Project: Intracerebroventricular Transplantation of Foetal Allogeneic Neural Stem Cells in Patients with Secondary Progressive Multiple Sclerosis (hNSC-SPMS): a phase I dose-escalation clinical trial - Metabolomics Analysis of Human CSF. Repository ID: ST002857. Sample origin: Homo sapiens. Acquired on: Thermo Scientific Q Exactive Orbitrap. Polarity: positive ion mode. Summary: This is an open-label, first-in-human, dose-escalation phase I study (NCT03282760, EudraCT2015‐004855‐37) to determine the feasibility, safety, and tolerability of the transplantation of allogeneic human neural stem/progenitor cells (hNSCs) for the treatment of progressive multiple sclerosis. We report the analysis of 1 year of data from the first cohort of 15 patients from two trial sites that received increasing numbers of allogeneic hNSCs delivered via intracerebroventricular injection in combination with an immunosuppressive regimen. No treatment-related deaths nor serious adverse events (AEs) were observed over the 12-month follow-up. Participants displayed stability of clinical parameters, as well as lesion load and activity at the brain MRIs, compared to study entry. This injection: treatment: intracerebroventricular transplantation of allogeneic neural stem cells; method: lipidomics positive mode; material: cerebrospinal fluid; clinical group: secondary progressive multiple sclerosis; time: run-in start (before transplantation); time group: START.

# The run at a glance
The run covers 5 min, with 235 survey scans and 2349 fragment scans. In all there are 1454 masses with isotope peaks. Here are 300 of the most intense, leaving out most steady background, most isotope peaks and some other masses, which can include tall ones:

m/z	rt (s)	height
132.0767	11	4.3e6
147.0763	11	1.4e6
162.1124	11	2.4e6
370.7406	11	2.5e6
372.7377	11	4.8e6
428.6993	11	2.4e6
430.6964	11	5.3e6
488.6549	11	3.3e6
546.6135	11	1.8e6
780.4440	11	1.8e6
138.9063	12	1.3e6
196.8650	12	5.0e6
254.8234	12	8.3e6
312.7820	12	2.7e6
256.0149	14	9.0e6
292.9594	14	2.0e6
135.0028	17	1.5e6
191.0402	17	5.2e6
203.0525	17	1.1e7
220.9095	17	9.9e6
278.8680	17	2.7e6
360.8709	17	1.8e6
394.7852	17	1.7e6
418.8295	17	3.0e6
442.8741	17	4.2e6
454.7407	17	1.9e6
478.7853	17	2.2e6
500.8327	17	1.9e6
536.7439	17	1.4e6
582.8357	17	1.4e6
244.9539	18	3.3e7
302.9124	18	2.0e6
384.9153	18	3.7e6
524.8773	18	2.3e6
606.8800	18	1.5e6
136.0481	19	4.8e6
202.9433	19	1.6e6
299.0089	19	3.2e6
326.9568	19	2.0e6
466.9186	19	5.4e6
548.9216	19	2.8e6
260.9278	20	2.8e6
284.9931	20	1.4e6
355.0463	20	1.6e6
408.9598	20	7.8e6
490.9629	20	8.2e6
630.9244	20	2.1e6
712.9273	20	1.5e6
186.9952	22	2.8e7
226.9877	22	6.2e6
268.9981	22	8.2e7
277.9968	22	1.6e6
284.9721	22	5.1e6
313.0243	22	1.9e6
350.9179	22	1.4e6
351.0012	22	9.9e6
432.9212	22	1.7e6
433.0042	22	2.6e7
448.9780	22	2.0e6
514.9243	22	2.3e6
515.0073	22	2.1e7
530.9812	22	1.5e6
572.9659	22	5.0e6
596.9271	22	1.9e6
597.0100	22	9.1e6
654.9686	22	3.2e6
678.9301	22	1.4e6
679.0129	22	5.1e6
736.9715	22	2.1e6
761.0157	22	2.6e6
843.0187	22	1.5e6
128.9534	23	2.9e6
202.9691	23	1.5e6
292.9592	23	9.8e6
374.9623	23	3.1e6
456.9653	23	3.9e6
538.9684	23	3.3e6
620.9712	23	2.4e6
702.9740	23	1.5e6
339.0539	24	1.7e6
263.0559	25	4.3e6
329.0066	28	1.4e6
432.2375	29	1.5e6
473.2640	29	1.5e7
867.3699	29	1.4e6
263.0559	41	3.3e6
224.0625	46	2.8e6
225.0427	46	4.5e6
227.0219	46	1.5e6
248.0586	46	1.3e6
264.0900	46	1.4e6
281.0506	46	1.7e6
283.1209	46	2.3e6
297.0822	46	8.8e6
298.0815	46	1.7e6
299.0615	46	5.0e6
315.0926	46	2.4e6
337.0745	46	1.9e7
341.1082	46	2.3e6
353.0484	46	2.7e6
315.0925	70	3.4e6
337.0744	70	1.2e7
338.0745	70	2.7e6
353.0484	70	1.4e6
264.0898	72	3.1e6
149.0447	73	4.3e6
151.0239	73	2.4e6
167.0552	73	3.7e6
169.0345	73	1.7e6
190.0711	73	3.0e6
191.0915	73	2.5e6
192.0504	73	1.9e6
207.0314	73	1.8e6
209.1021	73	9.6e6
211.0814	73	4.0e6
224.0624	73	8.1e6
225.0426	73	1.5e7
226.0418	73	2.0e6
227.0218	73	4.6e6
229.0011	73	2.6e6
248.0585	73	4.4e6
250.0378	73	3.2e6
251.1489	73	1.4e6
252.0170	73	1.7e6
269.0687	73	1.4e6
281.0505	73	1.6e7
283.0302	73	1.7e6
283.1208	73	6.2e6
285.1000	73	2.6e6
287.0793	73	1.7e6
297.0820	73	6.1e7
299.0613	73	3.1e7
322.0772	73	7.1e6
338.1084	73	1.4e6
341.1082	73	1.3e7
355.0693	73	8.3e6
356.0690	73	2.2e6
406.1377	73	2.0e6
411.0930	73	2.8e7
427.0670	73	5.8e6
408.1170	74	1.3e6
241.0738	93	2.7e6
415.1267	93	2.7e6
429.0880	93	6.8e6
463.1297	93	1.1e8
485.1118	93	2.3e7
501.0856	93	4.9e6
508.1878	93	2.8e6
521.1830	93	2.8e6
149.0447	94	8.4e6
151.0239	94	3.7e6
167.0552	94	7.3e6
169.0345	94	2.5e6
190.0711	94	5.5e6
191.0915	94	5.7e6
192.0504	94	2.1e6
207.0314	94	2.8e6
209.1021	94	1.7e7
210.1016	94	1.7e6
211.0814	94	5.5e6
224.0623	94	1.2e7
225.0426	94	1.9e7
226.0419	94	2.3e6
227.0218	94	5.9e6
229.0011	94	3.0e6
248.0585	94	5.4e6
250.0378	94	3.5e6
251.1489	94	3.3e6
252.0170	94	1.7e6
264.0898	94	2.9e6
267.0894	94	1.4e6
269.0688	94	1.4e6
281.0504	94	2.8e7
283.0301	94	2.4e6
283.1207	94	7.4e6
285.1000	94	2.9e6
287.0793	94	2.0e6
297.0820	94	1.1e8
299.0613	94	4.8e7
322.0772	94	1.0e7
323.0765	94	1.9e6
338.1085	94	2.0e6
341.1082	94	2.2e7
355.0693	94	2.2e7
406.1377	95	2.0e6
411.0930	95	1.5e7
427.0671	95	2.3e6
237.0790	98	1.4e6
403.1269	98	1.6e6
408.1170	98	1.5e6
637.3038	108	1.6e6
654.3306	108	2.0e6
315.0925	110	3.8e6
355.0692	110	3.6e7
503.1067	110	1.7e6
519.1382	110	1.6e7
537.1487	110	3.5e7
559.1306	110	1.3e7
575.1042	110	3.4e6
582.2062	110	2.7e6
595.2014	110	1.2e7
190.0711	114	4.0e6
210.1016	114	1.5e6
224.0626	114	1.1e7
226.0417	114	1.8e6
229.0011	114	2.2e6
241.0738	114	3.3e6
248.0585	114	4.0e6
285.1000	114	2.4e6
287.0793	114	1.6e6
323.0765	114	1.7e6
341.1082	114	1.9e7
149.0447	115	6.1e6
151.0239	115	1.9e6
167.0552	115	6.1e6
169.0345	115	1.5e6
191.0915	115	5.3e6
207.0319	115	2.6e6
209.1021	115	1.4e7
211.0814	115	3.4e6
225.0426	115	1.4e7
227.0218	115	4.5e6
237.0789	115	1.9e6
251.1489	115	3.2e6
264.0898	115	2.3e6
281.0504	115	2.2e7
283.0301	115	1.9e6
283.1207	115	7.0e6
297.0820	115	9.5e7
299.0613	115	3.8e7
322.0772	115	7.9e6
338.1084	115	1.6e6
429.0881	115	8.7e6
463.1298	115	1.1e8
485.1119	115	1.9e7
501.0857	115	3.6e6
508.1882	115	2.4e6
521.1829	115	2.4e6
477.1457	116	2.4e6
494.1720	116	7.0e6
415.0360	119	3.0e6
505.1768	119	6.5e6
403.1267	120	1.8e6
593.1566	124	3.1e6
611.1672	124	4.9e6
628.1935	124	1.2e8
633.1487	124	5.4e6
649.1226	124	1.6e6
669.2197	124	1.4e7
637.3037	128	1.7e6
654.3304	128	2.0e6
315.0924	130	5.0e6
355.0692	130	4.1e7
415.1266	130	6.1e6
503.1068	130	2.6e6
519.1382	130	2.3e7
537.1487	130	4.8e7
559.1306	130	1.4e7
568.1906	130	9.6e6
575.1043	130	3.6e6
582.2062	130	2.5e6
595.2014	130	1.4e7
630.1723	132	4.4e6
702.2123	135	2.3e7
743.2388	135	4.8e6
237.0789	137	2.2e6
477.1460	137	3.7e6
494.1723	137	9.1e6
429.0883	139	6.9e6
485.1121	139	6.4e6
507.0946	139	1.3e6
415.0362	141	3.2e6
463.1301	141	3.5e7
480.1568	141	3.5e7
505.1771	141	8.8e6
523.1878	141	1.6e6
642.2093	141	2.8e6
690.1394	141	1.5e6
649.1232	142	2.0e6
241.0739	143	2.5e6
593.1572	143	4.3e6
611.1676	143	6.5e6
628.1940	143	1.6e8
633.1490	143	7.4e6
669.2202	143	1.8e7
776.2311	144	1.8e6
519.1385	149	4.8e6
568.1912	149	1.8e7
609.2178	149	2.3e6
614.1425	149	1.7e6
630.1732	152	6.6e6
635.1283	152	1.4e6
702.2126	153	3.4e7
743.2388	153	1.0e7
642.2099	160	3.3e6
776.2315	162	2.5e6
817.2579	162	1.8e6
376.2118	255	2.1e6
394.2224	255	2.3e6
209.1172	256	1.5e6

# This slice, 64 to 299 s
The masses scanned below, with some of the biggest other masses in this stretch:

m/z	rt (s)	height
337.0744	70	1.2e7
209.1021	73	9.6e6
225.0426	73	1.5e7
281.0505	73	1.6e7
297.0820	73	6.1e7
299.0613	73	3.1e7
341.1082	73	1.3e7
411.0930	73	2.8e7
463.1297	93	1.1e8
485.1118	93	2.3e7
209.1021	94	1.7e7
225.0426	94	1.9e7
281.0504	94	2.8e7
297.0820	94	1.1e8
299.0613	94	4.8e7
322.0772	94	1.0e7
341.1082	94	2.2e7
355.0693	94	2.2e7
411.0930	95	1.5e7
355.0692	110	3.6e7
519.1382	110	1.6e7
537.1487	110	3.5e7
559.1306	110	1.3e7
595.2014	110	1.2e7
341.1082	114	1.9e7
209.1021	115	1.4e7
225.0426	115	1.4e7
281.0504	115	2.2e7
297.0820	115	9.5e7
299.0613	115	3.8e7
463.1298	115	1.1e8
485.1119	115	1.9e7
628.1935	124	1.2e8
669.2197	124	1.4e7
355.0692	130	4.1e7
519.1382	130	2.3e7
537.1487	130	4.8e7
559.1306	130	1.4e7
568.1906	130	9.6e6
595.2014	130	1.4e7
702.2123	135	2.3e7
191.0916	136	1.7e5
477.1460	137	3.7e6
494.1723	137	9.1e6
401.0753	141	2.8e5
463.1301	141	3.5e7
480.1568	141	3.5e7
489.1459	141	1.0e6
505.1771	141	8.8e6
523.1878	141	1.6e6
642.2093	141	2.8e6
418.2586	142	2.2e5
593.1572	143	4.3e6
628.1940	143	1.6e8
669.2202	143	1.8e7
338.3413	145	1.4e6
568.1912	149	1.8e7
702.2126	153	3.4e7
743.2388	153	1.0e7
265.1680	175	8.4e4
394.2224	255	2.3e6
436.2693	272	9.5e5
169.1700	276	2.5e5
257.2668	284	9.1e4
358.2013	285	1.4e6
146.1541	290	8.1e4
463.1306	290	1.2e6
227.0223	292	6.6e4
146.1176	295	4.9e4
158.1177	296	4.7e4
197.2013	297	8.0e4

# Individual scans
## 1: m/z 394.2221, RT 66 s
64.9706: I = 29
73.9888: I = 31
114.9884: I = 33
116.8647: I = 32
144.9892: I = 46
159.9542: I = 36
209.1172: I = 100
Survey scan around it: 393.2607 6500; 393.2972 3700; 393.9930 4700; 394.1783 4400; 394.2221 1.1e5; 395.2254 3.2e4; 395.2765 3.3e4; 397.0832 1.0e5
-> Best ion formula, uncertain: C21H32NO6+. Some main peaks are unassigned, so the spectrum may be mixed.

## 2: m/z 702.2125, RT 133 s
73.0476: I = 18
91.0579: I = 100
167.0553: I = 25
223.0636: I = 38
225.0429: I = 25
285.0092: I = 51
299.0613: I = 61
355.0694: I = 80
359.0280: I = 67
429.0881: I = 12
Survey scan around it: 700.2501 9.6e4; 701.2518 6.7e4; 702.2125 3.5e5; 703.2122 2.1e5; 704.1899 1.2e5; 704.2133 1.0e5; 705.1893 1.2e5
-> Reads as siloxane background ion. (p = 0.95)

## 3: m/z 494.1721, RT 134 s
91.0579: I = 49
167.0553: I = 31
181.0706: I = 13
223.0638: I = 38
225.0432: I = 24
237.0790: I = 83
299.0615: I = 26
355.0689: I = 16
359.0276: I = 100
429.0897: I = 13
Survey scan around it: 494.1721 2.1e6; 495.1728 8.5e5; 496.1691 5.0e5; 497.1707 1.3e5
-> Reads as siloxane background ion. (p = 0.95)

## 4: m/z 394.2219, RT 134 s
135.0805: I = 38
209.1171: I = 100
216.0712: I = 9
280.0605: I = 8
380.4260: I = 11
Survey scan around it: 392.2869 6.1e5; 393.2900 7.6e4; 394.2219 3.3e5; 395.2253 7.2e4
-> Likely Bisphenol A bis(2,3-dihydroxypropyl) ether, CC(C)(c1ccc(OCC(O)CO)cc1)c1ccc(OCC(O)CO)cc1 (C21H28O6, [M+NH4]+). (p = 0.89).
Annotated peaks: 135.0805 C9H11O+; 209.1171 C12H17O3+ (piece *C(C)(C)c1ccc(OCC(O)CO)cc1)
Possible structures for C21H28O6 [M+NH4]+ (probability): Bisphenol A bis(2,3-dihydroxypropyl) ether, CC(C)(c1ccc(OCC(O)CO)cc1)c1ccc(OCC(O)CO)cc1 0.89; not listed 0.11

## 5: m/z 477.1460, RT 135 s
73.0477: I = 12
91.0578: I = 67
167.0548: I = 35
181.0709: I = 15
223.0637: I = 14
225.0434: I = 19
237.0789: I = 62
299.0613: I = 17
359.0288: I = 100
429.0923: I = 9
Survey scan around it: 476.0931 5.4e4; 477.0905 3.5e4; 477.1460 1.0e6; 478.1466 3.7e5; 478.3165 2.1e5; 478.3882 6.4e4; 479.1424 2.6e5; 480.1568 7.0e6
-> Reads as siloxane background ion. (p = 0.95)

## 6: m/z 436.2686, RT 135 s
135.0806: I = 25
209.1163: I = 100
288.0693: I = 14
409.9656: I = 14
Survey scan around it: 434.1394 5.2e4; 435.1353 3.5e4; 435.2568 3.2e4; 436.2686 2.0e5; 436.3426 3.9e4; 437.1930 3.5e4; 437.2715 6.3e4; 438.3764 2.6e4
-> Likely CC(C)OCC(O)COc1ccc(C(C)(C)c2ccc(OCC(O)CO)cc2)cc1 (C24H34O6, [M+NH4]+). (p = 0.73). Likely class: Benzene and substituted derivatives. This scan alone may not settle the call.
Annotated peaks: 135.0806 C9H11O+; 209.1163 C12H17O3+
Possible structures for C24H34O6 [M+NH4]+ (probability): CC(C)OCC(O)COc1ccc(C(C)(C)c2ccc(OCC(O)CO)cc2)cc1 0.73; not listed 0.27

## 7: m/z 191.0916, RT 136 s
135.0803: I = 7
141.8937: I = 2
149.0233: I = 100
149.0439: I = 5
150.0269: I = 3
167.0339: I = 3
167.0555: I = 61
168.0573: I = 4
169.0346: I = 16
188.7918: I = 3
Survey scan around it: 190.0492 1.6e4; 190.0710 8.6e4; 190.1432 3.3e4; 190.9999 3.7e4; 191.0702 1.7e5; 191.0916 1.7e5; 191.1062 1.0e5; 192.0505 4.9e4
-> Reads as siloxane background ion. (p = 0.95) The spectrum may be mixed.

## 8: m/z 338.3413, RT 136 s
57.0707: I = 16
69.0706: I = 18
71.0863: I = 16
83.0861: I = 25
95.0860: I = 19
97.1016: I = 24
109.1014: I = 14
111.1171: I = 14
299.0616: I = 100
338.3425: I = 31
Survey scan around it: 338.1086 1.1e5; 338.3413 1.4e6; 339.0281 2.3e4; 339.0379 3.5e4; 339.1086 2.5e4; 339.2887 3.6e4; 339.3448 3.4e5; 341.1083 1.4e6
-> Composition C22H44NO+; not identified further. (p = 0.98).
Annotated peaks: 57.0707 C4H9+; 69.0706 C5H9+; 71.0863 C5H11+; 83.0861 C6H11+; 95.0860 C7H11+; 97.1016 C7H13+; 109.1014 C8H13+; 111.1171 C8H15+; 338.3425 C22H44NO+ (precursor)

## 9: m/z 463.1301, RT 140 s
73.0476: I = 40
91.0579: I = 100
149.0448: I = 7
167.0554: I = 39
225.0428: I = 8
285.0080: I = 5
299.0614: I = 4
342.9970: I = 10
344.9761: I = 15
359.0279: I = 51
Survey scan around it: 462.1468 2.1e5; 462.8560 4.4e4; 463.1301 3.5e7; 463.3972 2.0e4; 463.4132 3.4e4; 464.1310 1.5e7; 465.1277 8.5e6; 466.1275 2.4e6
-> Reads as siloxane background ion. (p = 0.90)

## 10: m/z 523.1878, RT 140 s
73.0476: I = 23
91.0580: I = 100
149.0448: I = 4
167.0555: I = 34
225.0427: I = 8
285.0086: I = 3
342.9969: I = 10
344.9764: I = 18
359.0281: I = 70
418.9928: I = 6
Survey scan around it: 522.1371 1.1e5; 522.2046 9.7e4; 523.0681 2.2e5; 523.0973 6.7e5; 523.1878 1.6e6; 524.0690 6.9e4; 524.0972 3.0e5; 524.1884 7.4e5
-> Reads as siloxane background ion. (p = 0.95)

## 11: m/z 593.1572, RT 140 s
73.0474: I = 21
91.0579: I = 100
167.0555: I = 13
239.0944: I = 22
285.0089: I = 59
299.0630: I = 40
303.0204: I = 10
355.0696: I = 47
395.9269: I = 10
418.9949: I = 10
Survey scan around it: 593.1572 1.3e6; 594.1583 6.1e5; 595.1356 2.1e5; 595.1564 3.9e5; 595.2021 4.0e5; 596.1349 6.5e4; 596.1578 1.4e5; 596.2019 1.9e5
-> Reads as siloxane background ion. (p = 0.95)

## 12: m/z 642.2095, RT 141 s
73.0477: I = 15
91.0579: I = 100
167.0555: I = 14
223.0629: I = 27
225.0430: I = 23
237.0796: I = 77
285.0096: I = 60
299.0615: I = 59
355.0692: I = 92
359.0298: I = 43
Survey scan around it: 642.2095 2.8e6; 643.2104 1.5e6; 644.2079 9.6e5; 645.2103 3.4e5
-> Reads as siloxane background ion. (p = 0.95)

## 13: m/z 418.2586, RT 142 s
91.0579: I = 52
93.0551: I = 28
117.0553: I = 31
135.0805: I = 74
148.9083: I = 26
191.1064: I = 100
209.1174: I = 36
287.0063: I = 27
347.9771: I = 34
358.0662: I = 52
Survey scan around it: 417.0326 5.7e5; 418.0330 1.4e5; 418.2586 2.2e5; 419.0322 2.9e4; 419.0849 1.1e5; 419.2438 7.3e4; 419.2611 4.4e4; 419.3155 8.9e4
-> Likely formula C24H32O5 ([M+NH4]+, ion C24H36NO5+). (p = 0.83).
Annotated peaks: 93.0551 C3H9O3+; 117.0553 C5H9O3+; 135.0805 C9H11O+; 191.1064 C12H15O2+; 209.1174 C12H17O3+
Possible structures for C24H32O5 [M+NH4]+ (probability): CC(C)OCC(O)COc1ccc(C(C)(C)c2ccc(OCC3CO3)cc2)cc1 (in silico) 0.09; CCCOCC(O)COc1ccc(C(C)(C)c2ccc(OCC3CO3)cc2)cc1 0.05; not listed 0.86

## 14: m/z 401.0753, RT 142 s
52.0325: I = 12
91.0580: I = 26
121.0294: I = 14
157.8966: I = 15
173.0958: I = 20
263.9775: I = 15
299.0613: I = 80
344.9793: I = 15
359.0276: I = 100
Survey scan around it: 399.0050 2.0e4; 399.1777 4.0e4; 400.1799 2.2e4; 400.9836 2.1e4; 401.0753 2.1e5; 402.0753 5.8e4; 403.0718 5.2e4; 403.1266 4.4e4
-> Reads as siloxane background ion. (p = 0.95)

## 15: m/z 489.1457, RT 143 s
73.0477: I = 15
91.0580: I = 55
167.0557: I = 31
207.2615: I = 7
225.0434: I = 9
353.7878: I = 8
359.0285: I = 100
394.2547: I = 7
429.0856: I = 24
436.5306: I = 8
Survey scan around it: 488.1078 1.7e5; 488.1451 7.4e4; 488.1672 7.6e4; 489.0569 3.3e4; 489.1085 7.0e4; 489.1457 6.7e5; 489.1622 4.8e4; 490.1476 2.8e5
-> Reads as siloxane background ion. (p = 0.95)

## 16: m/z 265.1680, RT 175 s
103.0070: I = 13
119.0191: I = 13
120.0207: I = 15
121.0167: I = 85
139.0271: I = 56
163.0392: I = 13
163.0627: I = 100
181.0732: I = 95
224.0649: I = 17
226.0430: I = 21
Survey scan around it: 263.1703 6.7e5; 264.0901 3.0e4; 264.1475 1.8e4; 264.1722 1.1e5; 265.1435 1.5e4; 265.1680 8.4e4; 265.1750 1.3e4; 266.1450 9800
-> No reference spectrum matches. Tentative formulas, best first: C11H26N2O3P+, score 0.24.

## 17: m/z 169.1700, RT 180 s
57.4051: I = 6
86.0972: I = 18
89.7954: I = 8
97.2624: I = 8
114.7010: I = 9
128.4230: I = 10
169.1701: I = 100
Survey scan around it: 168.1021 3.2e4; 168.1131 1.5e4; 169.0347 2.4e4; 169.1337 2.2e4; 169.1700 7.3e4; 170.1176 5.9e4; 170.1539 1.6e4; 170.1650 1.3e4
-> Composition C10H21N2+; not identified further. This scan alone may not settle the call. The spectrum may be mixed.

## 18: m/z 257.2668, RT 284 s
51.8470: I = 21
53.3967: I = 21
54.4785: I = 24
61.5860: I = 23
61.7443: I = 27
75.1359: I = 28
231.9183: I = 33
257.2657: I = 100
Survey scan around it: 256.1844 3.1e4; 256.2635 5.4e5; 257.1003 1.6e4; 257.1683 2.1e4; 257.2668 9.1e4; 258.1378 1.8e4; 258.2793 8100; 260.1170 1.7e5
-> Best ion formula, uncertain: C16H34NO+. The selected precursor is its M+1 isotope peak.

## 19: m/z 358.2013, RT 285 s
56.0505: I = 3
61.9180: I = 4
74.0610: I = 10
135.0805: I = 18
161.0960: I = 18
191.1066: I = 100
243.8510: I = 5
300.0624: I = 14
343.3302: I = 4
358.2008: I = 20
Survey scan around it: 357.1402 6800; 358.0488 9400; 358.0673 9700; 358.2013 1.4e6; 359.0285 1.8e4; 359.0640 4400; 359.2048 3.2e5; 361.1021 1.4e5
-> Composition C21H28NO4+; not identified further. (p = 1.00).
Annotated peaks: 135.0805 C9H11O+; 161.0960 C11H13O+; 191.1066 C12H15O2+; 358.2008 C21H28NO4+ (precursor)

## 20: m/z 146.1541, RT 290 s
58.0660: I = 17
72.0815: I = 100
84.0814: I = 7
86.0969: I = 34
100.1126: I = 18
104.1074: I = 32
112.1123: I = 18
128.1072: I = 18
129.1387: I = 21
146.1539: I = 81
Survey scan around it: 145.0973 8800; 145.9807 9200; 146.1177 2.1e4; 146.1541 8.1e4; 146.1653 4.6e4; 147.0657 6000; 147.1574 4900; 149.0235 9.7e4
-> Likely formula C8H19NO ([M+H]+, ion C8H20NO+). (p = 0.86). Likely class: Organonitrogen compounds.
Annotated peaks: 58.0660 C3H8N+ loss of C5H12O; 72.0815 C4H10N+ loss of C4H10O; 84.0814 C5H10N+; 86.0969 C5H12N+ loss of C3H8O; 100.1126 C6H14N+ loss of C2H6O; 104.1074 C5H14NO+ loss of C3H6; 112.1123 C7H14N+; 146.1539 C8H20NO+ (precursor)

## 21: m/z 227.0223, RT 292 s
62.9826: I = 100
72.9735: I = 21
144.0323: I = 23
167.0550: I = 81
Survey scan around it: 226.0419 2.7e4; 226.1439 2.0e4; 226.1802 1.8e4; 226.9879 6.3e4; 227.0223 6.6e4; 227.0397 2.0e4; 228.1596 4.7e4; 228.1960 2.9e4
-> Reads as siloxane background ion. (p = 0.95) The spectrum may be mixed.

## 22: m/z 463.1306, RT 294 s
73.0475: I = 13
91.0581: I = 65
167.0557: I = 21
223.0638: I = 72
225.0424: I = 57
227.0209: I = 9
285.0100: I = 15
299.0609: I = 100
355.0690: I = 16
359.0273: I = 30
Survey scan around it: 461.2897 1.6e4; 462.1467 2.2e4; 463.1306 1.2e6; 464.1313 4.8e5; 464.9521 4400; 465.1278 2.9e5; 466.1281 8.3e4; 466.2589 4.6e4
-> Reads as siloxane background ion. (p = 0.90)

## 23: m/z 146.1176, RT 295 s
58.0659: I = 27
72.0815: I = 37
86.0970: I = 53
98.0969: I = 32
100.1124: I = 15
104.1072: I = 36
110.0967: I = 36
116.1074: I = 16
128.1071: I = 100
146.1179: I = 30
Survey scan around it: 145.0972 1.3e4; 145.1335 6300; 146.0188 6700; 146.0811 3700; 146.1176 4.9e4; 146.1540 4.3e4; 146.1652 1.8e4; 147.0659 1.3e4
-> Composition C7H16NO2+; not identified further. (p = 1.00).
Annotated peaks: 58.0659 C3H8N+ loss of C4H8O2; 72.0815 C4H10N+ loss of C3H6O2; 86.0970 C5H12N+ loss of C2H4O2; 98.0969 C6H12N+ loss of CH4O2; 100.1124 C6H14N+ loss of CH2O2; 104.1072 C5H14NO+ loss of C2H2O; 110.0967 C7H12N+ loss of 2 H2O; 116.1074 C6H14NO+ loss of CH2O; 128.1071 C7H14NO+ loss of H2O; 146.1179 C7H16NO2+ (precursor)

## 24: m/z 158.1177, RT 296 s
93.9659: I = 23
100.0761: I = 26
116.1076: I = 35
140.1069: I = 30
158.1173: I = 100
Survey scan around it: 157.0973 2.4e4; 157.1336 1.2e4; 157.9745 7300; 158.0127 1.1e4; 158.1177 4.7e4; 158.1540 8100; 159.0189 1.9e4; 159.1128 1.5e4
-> Composition C8H16NO2+; not identified further. (p = 0.99).
Annotated peaks: 100.0761 C5H10NO+ loss of C3H6O; 116.1076 C6H14NO+ loss of C2H2O; 140.1069 C8H14NO+ loss of H2O; 158.1173 C8H16NO2+ (precursor)
Possible structures for C8H15NO2 [M+H]+ (probability): 4-(1-hydroxypropan-2-ylamino)pent-3-en-2-one, CC(=O)C=C(C)NC(C)CO 0.11; CC(=O)CC1C(O)CCN1C (in silico) 0.07; 4-(3-hydroxypropylamino)pent-3-en-2-one, CC(=O)C=C(C)NCCCO 0.03; not listed 0.79

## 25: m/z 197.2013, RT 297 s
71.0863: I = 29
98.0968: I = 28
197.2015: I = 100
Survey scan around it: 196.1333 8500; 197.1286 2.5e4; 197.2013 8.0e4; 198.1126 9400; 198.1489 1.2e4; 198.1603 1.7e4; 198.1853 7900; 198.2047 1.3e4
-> Composition C12H25N2+; not identified further. This scan alone may not settle the call. (p = 0.95).
Annotated peaks: 71.0863 C5H11+; 98.0968 C6H12N+ loss of C6H13N; 197.2015 C12H25N2+ (precursor)
Possible structures for C12H24N2 [M+H]+ (probability): 2-N,3-N-dibutylbutane-2,3-diimine, CCCCN=C(C)C(C)=NCCCC 0.07; N,N-diethyl-N',N'-bis(prop-2-enyl)ethane-1,2-diamine, C=CCN(CC=C)CCN(CC)CC 0.03; CC1CC(C)(C)NC2CCCCC2N1 0.03; not listed 0.87

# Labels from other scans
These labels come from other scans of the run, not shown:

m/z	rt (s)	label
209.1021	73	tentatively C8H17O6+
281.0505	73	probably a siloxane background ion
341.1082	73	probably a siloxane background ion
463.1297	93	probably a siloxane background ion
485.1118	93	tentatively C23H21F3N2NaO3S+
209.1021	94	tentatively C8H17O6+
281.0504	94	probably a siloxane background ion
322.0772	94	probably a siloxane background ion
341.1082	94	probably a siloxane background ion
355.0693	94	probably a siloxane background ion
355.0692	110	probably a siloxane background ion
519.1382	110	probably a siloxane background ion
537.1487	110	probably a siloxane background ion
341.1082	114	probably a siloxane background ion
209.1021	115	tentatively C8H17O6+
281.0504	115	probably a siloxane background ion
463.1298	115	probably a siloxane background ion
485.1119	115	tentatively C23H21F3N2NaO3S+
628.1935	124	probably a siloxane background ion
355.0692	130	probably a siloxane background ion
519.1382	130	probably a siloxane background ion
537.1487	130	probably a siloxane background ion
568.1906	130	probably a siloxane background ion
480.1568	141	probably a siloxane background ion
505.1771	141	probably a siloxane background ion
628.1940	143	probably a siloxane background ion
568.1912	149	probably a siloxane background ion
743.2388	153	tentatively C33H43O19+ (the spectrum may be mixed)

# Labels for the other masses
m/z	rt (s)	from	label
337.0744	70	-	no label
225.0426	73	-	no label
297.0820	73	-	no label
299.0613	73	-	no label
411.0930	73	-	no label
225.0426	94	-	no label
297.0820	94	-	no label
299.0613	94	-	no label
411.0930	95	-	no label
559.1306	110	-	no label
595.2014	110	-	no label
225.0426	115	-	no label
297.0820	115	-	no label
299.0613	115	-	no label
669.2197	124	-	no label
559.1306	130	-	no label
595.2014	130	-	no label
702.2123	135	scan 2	probably a siloxane background ion
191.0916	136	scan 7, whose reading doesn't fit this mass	no label
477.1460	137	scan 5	probably a siloxane background ion
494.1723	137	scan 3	probably a siloxane background ion
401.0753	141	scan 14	probably a siloxane background ion
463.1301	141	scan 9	probably a siloxane background ion
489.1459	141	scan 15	probably a siloxane background ion
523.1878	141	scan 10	probably a siloxane background ion
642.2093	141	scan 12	probably a siloxane background ion
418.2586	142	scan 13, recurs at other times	probably C24H32O5 [M+NH4]+ (perhaps background, or a peak's tail)
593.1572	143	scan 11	probably a siloxane background ion
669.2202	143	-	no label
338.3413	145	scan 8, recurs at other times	C22H44NO+ (perhaps background, or a peak's tail)
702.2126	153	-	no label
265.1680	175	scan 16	no label
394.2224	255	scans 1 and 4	likely Bisphenol A bis(2,3-dihydroxypropyl) ether, C21H28O6 [M+NH4]+, usually a lab contaminant
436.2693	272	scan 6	likely CC(C)OCC(O)COc1ccc(C(C)(C)c2ccc(OCC(O)CO)cc2)cc1, C24H34O6 [M+NH4]+, usually a lab contaminant
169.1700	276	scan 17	probably C10H21N2+ (the spectrum may be mixed)
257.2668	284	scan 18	perhaps an isotope peak of C16H34NO+
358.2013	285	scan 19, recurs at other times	C21H28NO4+ (perhaps background, or a peak's tail)
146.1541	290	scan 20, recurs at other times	probably C8H19NO [M+H]+ (perhaps background, or a peak's tail)
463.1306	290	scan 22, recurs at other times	probably a siloxane background ion (perhaps background, or a peak's tail)
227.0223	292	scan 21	probably a siloxane background ion
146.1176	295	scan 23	C7H16NO2+
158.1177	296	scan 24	C8H16NO2+
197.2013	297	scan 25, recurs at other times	probably C12H25N2+ (perhaps background, or a peak's tail)